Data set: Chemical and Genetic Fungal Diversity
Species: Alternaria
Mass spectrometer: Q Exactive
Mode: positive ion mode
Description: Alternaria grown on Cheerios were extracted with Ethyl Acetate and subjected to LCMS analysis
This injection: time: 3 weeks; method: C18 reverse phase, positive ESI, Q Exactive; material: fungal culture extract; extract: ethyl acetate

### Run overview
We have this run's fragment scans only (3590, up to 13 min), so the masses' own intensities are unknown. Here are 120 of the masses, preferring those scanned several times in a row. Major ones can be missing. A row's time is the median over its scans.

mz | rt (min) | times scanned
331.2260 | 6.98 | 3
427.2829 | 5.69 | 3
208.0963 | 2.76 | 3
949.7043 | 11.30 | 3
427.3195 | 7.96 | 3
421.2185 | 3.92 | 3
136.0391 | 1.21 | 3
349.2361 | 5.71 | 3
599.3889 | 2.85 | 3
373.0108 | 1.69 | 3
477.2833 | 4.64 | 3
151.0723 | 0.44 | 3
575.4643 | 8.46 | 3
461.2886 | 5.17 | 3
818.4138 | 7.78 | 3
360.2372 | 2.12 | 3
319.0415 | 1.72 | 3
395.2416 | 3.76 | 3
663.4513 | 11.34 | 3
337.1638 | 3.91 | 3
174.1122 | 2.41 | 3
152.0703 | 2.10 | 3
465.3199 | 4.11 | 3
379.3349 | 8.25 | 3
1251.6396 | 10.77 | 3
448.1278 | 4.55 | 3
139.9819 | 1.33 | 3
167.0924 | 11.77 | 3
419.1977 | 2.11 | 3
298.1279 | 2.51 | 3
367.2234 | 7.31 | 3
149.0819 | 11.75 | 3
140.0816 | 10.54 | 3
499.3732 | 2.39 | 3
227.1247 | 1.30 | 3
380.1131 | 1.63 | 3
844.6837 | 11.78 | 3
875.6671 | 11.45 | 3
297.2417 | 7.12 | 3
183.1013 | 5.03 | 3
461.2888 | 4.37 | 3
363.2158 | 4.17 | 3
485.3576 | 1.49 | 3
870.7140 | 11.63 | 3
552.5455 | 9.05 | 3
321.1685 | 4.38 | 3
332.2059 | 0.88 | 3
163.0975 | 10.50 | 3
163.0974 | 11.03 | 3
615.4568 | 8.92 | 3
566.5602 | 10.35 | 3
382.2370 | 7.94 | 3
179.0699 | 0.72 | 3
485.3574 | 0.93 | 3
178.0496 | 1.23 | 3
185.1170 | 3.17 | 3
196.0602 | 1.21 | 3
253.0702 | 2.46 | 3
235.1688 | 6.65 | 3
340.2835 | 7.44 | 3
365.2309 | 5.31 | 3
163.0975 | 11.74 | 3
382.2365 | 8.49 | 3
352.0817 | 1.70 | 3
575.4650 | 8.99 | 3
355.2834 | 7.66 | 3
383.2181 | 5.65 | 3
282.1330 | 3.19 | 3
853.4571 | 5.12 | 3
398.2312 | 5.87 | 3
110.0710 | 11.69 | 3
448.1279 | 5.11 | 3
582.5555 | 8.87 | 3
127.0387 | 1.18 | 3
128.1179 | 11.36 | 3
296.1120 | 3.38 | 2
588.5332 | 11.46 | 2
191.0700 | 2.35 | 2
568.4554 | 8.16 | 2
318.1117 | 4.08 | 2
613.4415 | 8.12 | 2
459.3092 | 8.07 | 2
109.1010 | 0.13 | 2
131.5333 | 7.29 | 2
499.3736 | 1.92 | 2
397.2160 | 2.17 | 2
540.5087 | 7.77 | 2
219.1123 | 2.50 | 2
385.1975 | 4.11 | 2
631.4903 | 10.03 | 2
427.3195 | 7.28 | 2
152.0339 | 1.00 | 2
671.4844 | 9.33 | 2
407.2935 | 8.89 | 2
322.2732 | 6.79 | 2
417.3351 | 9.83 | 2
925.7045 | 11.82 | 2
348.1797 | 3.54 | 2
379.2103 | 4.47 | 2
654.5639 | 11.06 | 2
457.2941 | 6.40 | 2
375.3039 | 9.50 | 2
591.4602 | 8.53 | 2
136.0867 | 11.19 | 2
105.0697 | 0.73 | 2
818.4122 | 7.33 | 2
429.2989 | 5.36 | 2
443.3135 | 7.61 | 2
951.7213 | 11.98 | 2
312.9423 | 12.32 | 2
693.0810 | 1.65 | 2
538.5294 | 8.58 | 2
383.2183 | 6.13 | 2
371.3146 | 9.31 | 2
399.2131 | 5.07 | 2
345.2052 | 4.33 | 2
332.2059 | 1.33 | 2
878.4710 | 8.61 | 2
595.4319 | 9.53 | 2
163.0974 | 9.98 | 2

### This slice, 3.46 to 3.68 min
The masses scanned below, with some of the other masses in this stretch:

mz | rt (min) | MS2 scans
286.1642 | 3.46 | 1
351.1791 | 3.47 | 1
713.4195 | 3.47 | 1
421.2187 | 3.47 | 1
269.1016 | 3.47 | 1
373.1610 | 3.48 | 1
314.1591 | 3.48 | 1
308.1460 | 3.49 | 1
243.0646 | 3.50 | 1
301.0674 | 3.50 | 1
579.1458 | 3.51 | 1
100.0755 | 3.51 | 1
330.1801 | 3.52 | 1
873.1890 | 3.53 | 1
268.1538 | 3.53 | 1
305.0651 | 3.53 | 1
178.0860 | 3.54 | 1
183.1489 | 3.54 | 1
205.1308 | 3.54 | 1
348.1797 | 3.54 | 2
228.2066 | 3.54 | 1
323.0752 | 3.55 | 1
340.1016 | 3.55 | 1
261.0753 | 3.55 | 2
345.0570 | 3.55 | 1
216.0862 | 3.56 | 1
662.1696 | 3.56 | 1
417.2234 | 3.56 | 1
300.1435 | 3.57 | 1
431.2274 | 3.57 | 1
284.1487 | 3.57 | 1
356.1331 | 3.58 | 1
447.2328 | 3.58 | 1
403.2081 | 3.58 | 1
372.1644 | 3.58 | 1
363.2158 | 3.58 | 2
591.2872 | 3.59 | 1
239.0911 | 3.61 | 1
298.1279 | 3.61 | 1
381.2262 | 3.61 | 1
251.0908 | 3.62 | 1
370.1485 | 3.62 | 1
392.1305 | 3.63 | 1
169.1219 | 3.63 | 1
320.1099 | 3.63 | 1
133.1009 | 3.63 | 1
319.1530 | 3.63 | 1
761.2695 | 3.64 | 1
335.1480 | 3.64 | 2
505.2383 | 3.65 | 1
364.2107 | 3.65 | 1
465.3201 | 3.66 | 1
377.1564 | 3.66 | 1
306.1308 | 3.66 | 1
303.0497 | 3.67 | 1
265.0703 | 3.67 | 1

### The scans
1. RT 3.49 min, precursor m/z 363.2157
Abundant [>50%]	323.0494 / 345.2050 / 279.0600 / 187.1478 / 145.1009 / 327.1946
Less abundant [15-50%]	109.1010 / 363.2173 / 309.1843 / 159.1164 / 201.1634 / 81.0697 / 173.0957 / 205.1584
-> C21H31O5+; most likely C21H30O5 as [M+H]+. No structure assigned.
Annotated peaks: 81.0697 C6H9+ | 109.1010 C8H13+ | 145.1009 C11H13+ | 159.1164 C12H15+ | 173.0957 C12H13O+ | 187.1478 C14H19+ | 201.1634 C15H21+ | 205.1584 C14H21O+ | 309.1843 C21H25O2+ loss of 3 H2O | 327.1946 C21H27O3+ loss of 2 H2O | 345.2050 C21H29O4+ loss of H2O | 363.2173 C21H31O5+ precursor

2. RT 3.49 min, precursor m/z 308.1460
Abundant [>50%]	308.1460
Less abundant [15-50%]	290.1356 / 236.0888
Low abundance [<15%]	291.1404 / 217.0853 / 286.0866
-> C14H23NNaO5+; most likely C14H23NO5 as [M+Na]+. No structure assigned.
Annotated peaks: 236.0888 C10H15NNaO4+ loss of C4H8O | 290.1356 C14H21NNaO4+ loss of H2O | 308.1460 C14H23NNaO5+ precursor

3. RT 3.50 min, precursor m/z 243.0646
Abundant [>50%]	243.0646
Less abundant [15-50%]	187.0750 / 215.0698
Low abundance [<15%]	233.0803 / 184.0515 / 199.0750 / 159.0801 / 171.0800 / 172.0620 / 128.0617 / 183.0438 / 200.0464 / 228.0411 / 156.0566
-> C14H11O4+; most likely C14H10O4 as [M+H]+. No structure assigned.
Annotated peaks: 159.0801 C11H11O+ loss of C3O3 | 171.0800 C12H11O+ loss of C2O3 | 183.0438 C12H7O2+ loss of C2H4O2 | 184.0515 C12H8O2+• | 187.0750 C12H11O2+ loss of C2O2 | 199.0750 C13H11O2+ loss of CO2 | 215.0698 C13H11O3+ loss of CO | 243.0646 C14H11O4+ precursor

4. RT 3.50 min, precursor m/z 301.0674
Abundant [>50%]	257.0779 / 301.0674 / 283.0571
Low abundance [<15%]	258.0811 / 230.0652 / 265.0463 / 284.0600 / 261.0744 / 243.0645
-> C14H14NaO6+; most likely C14H14O6 as [M+Na]+. No structure assigned.
Annotated peaks: 257.0779 C13H14NaO4+ loss of CO2 | 283.0571 C14H12NaO5+ loss of H2O | 301.0674 C14H14NaO6+ precursor
Candidates for C14H14O6 [M+Na]+, with the chance of each: Alternarienonic acid, COc1cc(O)c(C(=O)O)c(C2=C(C)CC(O)C2=O)c1 (12%) | COc1cc(O)c2c(c1)C(C(=O)O)=C(C)CC(O)C2=O (3%) | not listed (85%)

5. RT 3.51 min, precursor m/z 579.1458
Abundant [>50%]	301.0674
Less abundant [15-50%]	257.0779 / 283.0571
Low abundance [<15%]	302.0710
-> Comes out with scan 4, and together they fit one molecule, C14H14O6, as [M+Na]+ there and [2M+Na]+ here. The ion is then C28H28NaO12+.
Annotated peaks: 257.0779 C13H14NaO4+ | 283.0571 C14H12NaO5+ | 301.0674 C14H14NaO6+

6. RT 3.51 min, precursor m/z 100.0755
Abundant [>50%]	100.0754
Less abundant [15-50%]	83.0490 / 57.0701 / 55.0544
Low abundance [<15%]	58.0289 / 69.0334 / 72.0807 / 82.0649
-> Composition C5H10NO+; not identified further.
Annotated peaks: 55.0544 C4H7+ loss of CH3NO | 57.0701 C4H9+ loss of HNCO | 58.0289 C2H4NO+ loss of C3H6 | 69.0334 C4H5O+ loss of CH5N | 72.0807 C4H10N+ loss of CO | 82.0649 C5H8N+ loss of H2O | 83.0490 C5H7O+ loss of NH3 | 100.0754 C5H10NO+ precursor

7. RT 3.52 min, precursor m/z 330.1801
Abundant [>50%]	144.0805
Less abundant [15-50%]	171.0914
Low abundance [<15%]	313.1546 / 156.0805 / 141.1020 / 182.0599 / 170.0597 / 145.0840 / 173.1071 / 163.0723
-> C18H24N3O3+; most likely C18H23N3O3 as [M+H]+. No structure assigned.
Annotated peaks: 141.1020 C7H13N2O+ | 144.0805 C10H10N+ | 156.0805 C11H10N+ | 170.0597 C11H8NO+ | 171.0914 C11H11N2+ | 173.1071 C11H13N2+ | 182.0599 C12H8NO+ | 313.1546 C18H21N2O3+ loss of NH3
Candidates for C18H23N3O3 [M+H]+, with the chance of each: CC(C)CC(NC(=O)C1Cc2c([nH]c3ccccc23)CN1)C(=O)O (in silico) (10%) | CCC(C)C(NC(=O)C1Cc2c([nH]c3ccccc23)CN1)C(=O)O (in silico) (3%) | not listed (87%)

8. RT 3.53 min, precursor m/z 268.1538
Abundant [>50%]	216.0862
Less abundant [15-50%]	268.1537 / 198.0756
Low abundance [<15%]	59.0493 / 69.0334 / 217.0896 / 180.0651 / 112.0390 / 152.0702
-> Best ion formula, uncertain: C14H22NO4+. Some main peaks are unassigned, so the spectrum may be mixed.

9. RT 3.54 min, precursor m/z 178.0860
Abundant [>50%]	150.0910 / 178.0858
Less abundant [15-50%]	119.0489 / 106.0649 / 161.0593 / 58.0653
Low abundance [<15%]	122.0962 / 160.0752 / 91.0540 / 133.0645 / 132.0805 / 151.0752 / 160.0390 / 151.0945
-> Composition C10H12NO2+; not identified further.
Annotated peaks: 58.0653 C3H8N+ | 91.0540 C7H7+ loss of C3H5NO2 | 106.0649 C7H8N+ loss of C3H4O2 | 119.0489 C8H7O+ loss of C2H5NO | 122.0962 C8H12N+ loss of C2O2 | 132.0805 C9H10N+ loss of CH2O2 | 133.0645 C9H9O+ loss of CH3NO | 150.0910 C9H12NO+ loss of CO | 151.0752 C9H11O2+ loss of HCN | 160.0752 C10H10NO+ loss of H2O | 161.0593 C10H9O2+ loss of NH3 | 178.0858 C10H12NO2+ precursor

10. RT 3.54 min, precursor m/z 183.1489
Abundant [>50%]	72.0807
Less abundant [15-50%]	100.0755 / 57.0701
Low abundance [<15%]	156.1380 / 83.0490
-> Composition C10H19N2O+; not identified further.
Annotated peaks: 57.0701 C4H9+ | 72.0807 C4H10N+ | 83.0490 C5H7O+ | 100.0755 C5H10NO+ loss of C5H9N | 156.1380 C9H18NO+ loss of HCN

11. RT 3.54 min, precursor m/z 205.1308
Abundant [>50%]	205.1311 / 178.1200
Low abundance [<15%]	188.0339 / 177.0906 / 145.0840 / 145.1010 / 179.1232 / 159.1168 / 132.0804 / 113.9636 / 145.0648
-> Best ion formula, uncertain: C10H18N2NaO+. This scan alone may not settle the call.
Annotated peaks: 132.0804 C9H10N+ | 178.1200 C9H17NNaO+ loss of HCN | 205.1311 C10H18N2NaO+ precursor

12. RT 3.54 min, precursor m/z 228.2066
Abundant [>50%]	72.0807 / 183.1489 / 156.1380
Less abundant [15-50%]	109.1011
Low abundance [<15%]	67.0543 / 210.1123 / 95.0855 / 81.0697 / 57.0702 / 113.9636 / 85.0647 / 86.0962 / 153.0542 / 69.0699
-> Composition C12H26N3O+; not identified further. This scan alone may not settle the call.
Annotated peaks: 57.0702 C4H9+ | 67.0543 C5H7+ | 69.0699 C5H9+ | 72.0807 C4H10N+ | 81.0697 C6H9+ | 85.0647 C5H9O+ | 86.0962 C5H12N+ | 95.0855 C7H11+ | 109.1011 C8H13+ | 156.1380 C9H18NO+ loss of C3H8N2 | 183.1489 C10H19N2O+ loss of C2H7N

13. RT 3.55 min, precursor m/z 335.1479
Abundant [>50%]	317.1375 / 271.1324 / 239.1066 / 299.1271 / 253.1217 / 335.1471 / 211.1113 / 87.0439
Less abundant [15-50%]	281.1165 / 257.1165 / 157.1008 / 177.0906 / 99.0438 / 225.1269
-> Composition C18H23O6+; not identified further.
Annotated peaks: 87.0439 C4H7O2+ | 99.0438 C5H7O2+ | 157.1008 C12H13+ | 177.0906 C11H13O2+ | 211.1113 C15H15O+ | 225.1269 C16H17O+ | 239.1066 C16H15O2+ | 253.1217 C17H17O2+ | 257.1165 C16H17O3+ loss of C2H6O3 | 271.1324 C17H19O3+ loss of CH2O2 + H2O | 281.1165 C18H17O3+ loss of 3 H2O | 299.1271 C18H19O4+ loss of 2 H2O | 317.1375 C18H21O5+ loss of H2O | 335.1471 C18H23O6+ precursor

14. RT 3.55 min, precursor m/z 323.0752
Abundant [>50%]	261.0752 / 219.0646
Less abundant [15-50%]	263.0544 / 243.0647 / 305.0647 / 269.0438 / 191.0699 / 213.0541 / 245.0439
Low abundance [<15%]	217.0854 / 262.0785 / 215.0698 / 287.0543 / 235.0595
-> Composition C15H15O8+; not identified further.
Annotated peaks: 191.0699 C11H11O3+ | 213.0541 C13H9O3+ | 215.0698 C13H11O3+ | 217.0854 C13H13O3+ | 219.0646 C12H11O4+ | 235.0595 C12H11O5+ loss of C3H4O3 | 243.0647 C14H11O4+ loss of CH4O4 | 245.0439 C13H9O5+ loss of C2H6O3 | 261.0752 C14H13O5+ loss of CH2O3 | 263.0544 C13H11O6+ loss of C2H4O2 | 269.0438 C15H9O5+ loss of 3 H2O | 287.0543 C15H11O6+ loss of 2 H2O | 305.0647 C15H13O7+ loss of H2O

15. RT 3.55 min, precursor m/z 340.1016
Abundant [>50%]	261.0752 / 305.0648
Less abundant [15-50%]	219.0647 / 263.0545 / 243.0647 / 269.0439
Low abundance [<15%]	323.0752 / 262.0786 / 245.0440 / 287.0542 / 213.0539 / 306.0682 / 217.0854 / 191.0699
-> Composition C15H18NO8+; not identified further.
Annotated peaks: 191.0699 C11H11O3+ | 213.0539 C13H9O3+ | 217.0854 C13H13O3+ | 219.0647 C12H11O4+ | 243.0647 C14H11O4+ | 245.0440 C13H9O5+ | 261.0752 C14H13O5+ loss of CH5NO3 | 263.0545 C13H11O6+ loss of C2H7NO2 | 269.0439 C15H9O5+ | 287.0542 C15H11O6+ loss of 2 H2O + NH3 | 305.0648 C15H13O7+ loss of H2O + NH3 | 323.0752 C15H15O8+ loss of NH3

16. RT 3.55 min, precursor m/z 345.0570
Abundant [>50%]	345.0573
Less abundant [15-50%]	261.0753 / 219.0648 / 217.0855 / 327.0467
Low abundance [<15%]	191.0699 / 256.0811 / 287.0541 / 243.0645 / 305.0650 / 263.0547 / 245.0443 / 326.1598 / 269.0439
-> C15H14NaO8+; most likely C15H14O8 as [M+Na]+. No structure assigned.
Annotated peaks: 191.0699 C11H11O3+ | 217.0855 C13H13O3+ | 219.0648 C12H11O4+ | 243.0645 C14H11O4+ | 245.0443 C13H9O5+ | 261.0753 C14H13O5+ loss of CHNaO3 | 263.0547 C13H11O6+ loss of C2H3NaO2 | 269.0439 C15H9O5+ | 287.0541 C15H11O6+ | 305.0650 C15H13O7+ loss of HNaO | 327.0467 C15H12NaO7+ loss of H2O | 345.0573 C15H14NaO8+ precursor
Candidates for C15H14O8 [M+Na]+, with the chance of each: COc1cc(O)c(C(=O)O)c(C2=CC(=O)OC2(C)CC(=O)O)c1 (27%) | Altenuic acid IV, COc1cc(O)c(C(=O)O)c(C(=CC(=O)O)C(C)=CC(=O)O)c1 (12%) | COc1cc(O)c2c(c1)C(=CC(=O)O)C(C)(CC(=O)O)OC2=O (3%) | not listed (58%)

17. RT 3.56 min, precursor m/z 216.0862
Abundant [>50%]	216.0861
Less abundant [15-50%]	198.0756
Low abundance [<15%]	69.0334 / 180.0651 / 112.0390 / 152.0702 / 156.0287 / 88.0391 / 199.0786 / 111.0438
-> Composition C9H14NO5+; not identified further.
Annotated peaks: 69.0334 C4H5O+ | 88.0391 C3H6NO2+ | 111.0438 C6H7O2+ | 112.0390 C5H6NO2+ | 152.0702 C8H10NO2+ loss of CH2O2 + H2O | 156.0287 C6H6NO4+ loss of C3H8O | 180.0651 C9H10NO3+ loss of 2 H2O | 198.0756 C9H12NO4+ loss of H2O | 216.0861 C9H14NO5+ precursor

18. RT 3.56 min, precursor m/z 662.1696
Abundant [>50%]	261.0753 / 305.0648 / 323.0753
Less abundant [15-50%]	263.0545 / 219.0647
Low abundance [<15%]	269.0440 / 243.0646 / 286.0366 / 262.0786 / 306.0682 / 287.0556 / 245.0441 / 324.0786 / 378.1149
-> Appears at about the same time as scan 16, and together they fit one molecule, C15H14O8, as [M+Na]+ there and [2M+NH4]+ here. The ion is then C30H32NO16+.
Annotated peaks: 219.0647 C12H11O4+ | 243.0646 C14H11O4+ | 245.0441 C13H9O5+ | 261.0753 C14H13O5+ | 263.0545 C13H11O6+ | 269.0440 C15H9O5+ | 305.0648 C15H13O7+ | 323.0753 C15H15O8+

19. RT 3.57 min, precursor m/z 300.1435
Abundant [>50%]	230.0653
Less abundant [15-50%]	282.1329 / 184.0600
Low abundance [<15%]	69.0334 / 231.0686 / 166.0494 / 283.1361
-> C14H22NO6+; most likely C14H21NO6 as [M+H]+. No structure assigned.
Annotated peaks: 69.0334 C4H5O+ | 184.0600 C8H10NO4+ | 230.0653 C9H12NO6+ loss of C5H10 | 282.1329 C14H20NO5+ loss of H2O

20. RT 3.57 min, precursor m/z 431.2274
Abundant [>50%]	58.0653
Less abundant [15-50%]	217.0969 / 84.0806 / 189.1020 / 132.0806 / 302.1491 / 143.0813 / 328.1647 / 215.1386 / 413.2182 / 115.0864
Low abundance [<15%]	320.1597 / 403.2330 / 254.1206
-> Best ion formula, uncertain: C22H31N4O5+.
Annotated peaks: 58.0653 C3H8N+ | 84.0806 C5H10N+ | 115.0864 C5H11N2O+ | 132.0806 C9H10N+ | 143.0813 C6H11N2O2+ | 189.1020 C11H13N2O+ | 215.1386 C10H19N2O3+ | 217.0969 C12H13N2O2+ | 302.1491 C16H20N3O3+ | 320.1597 C16H22N3O4+ | 328.1647 C18H22N3O3+ | 403.2330 C21H31N4O4+ loss of CO | 413.2182 C22H29N4O4+ loss of H2O

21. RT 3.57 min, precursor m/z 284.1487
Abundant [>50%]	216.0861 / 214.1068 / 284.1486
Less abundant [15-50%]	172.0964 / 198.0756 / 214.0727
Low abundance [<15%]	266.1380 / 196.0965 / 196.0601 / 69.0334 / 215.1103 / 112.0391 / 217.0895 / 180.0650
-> C14H22NO5+; most likely C14H21NO5 as [M+H]+. No structure assigned.
Annotated peaks: 69.0334 C4H5O+ | 112.0391 C5H6NO2+ | 172.0964 C8H14NO3+ | 180.0650 C9H10NO3+ | 196.0601 C9H10NO4+ loss of C5H12O | 196.0965 C10H14NO3+ loss of C4H8O2 | 198.0756 C9H12NO4+ loss of C5H10O | 214.1068 C10H16NO4+ loss of C4H6O | 216.0861 C9H14NO5+ loss of C5H8 | 266.1380 C14H20NO4+ loss of H2O | 284.1486 C14H22NO5+ precursor

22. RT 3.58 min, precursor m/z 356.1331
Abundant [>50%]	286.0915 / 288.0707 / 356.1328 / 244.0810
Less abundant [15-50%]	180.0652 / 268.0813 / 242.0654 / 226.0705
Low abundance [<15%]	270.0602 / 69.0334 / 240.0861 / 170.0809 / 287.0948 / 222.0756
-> Best ion formula, uncertain: C16H22NO8+.
Annotated peaks: 69.0334 C4H5O+ | 170.0809 C8H12NO3+ | 180.0652 C9H10NO3+ | 222.0756 C11H12NO4+ | 226.0705 C10H12NO5+ | 240.0861 C11H14NO5+ | 242.0654 C10H12NO6+ | 244.0810 C10H14NO6+ | 268.0813 C12H14NO6+ loss of C4H8O2 | 270.0602 C11H12NO7+ loss of C5H10O | 286.0915 C12H16NO7+ loss of C4H6O | 288.0707 C11H14NO8+ loss of C5H8 | 356.1328 C16H22NO8+ precursor

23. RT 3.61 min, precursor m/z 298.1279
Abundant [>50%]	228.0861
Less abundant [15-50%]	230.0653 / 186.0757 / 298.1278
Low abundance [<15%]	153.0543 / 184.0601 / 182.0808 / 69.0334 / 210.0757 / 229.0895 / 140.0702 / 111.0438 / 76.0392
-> Composition C14H20NO6+; not identified further.
Annotated peaks: 69.0334 C4H5O+ | 153.0543 C8H9O3+ | 182.0808 C9H12NO3+ | 184.0601 C8H10NO4+ | 186.0757 C8H12NO4+ | 210.0757 C10H12NO4+ loss of C4H8O2 | 228.0861 C10H14NO5+ loss of C4H6O | 230.0653 C9H12NO6+ loss of C5H8 | 298.1278 C14H20NO6+ precursor

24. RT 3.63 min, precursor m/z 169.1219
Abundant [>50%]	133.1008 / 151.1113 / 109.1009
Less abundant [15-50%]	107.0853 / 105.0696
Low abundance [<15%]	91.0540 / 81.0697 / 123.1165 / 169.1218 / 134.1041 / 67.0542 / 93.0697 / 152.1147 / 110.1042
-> Composition C10H17O2+; not identified further.
Annotated peaks: 67.0542 C5H7+ | 81.0697 C6H9+ loss of C4H8O2 | 91.0540 C7H7+ | 93.0697 C7H9+ loss of C3H8O2 | 105.0696 C8H9+ | 107.0853 C8H11+ loss of C2H6O2 | 109.1009 C8H13+ loss of C2H4O2 | 123.1165 C9H15+ loss of CH2O2 | 133.1008 C10H13+ loss of 2 H2O | 151.1113 C10H15O+ loss of H2O | 169.1218 C10H17O2+ precursor

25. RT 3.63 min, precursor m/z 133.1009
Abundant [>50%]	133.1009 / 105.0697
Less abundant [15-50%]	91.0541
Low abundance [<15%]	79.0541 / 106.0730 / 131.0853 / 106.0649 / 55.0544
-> Composition C10H13+; not identified further.
Annotated peaks: 79.0541 C6H7+ loss of C4H6 | 91.0541 C7H7+ loss of C3H6 | 105.0697 C8H9+ loss of C2H4 | 133.1009 C10H13+ precursor

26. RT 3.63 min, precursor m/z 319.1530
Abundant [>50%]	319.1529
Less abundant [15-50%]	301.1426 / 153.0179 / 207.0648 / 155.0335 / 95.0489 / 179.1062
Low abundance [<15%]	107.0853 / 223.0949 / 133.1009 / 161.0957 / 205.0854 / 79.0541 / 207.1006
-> Composition C18H23O5+; not identified further.
Annotated peaks: 79.0541 C6H7+ | 95.0489 C6H7O+ | 107.0853 C8H11+ | 133.1009 C10H13+ | 153.0179 C7H5O4+ | 155.0335 C7H7O4+ | 161.0957 C11H13O+ | 179.1062 C11H15O2+ | 205.0854 C12H13O3+ | 207.0648 C11H11O4+ | 207.1006 C12H15O3+ | 301.1426 C18H21O4+ loss of H2O | 319.1529 C18H23O5+ precursor

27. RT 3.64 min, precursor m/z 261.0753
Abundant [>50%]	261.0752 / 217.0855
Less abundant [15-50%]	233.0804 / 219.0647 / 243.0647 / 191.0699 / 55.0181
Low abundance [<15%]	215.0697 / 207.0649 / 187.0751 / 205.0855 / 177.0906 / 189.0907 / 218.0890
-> Composition C14H13O5+; not identified further.
Annotated peaks: 55.0181 C3H3O+ | 177.0906 C11H13O2+ loss of C3O3 | 187.0751 C12H11O2+ loss of C2H2O3 | 189.0907 C12H13O2+ loss of C2O3 | 191.0699 C11H11O3+ loss of C3H2O2 | 205.0855 C12H13O3+ loss of C2O2 | 207.0649 C11H11O4+ loss of C3H2O | 215.0697 C13H11O3+ loss of CH2O2 | 217.0855 C13H13O3+ loss of CO2 | 219.0647 C12H11O4+ loss of C2H2O | 233.0804 C13H13O4+ loss of CO | 243.0647 C14H11O4+ loss of H2O | 261.0752 C14H13O5+ precursor

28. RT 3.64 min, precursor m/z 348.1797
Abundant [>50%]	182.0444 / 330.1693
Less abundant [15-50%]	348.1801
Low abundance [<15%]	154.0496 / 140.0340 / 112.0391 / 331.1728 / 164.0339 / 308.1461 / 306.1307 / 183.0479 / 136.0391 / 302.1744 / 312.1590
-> C19H26NO5+; most likely C19H25NO5 as [M+H]+. No structure assigned.
Annotated peaks: 112.0391 C5H6NO2+ | 136.0391 C7H6NO2+ | 140.0340 C6H6NO3+ | 154.0496 C7H8NO3+ | 164.0339 C8H6NO3+ | 182.0444 C8H8NO4+ | 302.1744 C18H24NO3+ loss of CH2O2 | 312.1590 C19H22NO3+ loss of 2 H2O | 330.1693 C19H24NO4+ loss of H2O | 348.1801 C19H26NO5+ precursor

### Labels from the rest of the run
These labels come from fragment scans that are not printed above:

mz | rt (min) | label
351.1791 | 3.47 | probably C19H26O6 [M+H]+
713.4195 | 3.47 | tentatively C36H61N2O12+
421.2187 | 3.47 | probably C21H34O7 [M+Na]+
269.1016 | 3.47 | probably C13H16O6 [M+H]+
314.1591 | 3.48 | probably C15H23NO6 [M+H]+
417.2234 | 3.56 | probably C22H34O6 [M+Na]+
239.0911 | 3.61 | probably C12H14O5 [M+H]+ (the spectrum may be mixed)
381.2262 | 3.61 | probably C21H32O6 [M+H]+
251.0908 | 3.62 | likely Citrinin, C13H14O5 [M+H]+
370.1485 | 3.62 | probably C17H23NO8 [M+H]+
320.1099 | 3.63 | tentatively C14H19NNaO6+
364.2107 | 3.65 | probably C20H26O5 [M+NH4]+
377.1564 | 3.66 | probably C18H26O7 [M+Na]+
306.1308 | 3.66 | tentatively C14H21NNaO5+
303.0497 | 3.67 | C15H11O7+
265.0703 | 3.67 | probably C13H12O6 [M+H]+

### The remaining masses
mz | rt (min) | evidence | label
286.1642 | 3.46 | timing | probably [M+H]+ of the molecule that gives 308.1460 (C14H23NO5)
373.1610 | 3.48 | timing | probably [M+Na]+ of the molecule that gives 351.1791 (C19H26O6)
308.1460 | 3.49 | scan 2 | probably C14H23NO5 [M+Na]+
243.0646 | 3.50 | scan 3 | probably C14H10O4 [M+H]+
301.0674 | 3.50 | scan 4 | probably C14H14O6 [M+Na]+
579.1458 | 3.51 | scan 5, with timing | probably [2M+Na]+ of the molecule that gives 301.0674 (C14H14O6)
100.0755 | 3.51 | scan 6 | C5H10NO+
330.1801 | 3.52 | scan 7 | probably C18H23N3O3 [M+H]+
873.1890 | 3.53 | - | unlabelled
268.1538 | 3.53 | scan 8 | tentatively C14H22NO4+ (the spectrum may be mixed)
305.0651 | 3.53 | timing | probably [M+H-H2O]+ of the molecule that gives 345.0570 (C15H14O8)
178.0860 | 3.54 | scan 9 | C10H12NO2+
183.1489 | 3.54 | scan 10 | C10H19N2O+
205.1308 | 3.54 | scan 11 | tentatively C10H18N2NaO+
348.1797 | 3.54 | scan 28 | probably C19H25NO5 [M+H]+
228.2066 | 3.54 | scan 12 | probably C12H26N3O+
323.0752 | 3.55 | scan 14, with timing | probably [M+H]+ of the molecule that gives 345.0570 (C15H14O8)
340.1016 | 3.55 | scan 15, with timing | probably [M+NH4]+ of the molecule that gives 345.0570 (C15H14O8)
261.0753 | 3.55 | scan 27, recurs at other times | C14H13O5+ (perhaps background, or a peak's tail)
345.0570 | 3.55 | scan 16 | probably C15H14O8 [M+Na]+
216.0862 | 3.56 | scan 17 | C9H14NO5+
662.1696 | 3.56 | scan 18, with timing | probably [2M+NH4]+ of the molecule that gives 345.0570 (C15H14O8)
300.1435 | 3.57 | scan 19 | probably C14H21NO6 [M+H]+
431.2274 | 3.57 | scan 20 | tentatively C22H31N4O5+
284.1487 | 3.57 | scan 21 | probably C14H21NO5 [M+H]+
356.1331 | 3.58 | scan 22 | tentatively C16H22NO8+
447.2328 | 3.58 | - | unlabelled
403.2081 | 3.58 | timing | probably [M+Na]+ of the molecule that gives 381.2262 (C21H32O6)
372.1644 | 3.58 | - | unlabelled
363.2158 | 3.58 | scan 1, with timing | probably [M+H-H2O]+ of the molecule that gives 381.2262 (C21H32O6)
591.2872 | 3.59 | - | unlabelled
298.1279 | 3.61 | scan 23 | C14H20NO6+
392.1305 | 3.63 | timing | probably [M+Na]+ of the molecule that gives 370.1485 (C17H23NO8)
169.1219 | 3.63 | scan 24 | C10H17O2+
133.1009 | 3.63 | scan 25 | C10H13+
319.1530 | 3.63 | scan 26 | C18H23O5+
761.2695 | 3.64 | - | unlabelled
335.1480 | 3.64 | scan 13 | C18H23O6+
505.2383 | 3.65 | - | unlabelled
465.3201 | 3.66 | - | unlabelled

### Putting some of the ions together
- At 3.47 min, 2 masses probably come from one molecule, C19H26O6: 351.1791 [M+H]+ and 373.1610 [M+Na]+.
- At 3.49 min, 2 masses probably come from one molecule, C14H23NO5: 308.1460 [M+Na]+ and 286.1642 [M+H]+.
- At 3.50 min, 2 masses probably come from one molecule, C14H14O6: 301.0674 [M+Na]+ and 579.1458 [2M+Na]+.
- At 3.55 min, 5 masses probably come from one molecule, C15H14O8: 345.0570 [M+Na]+, 323.0752 [M+H]+, 340.1016 [M+NH4]+, 305.0651 [M+H-H2O]+ and 662.1696 [2M+NH4]+.
- At 3.61 min, 3 masses probably come from one molecule, C21H32O6: 381.2262 [M+H]+, 403.2081 [M+Na]+ and 363.2158 [M+H-H2O]+.
- At 3.62 min, 2 masses probably come from one molecule, C17H23NO8: 370.1485 [M+H]+ and 392.1305 [M+Na]+.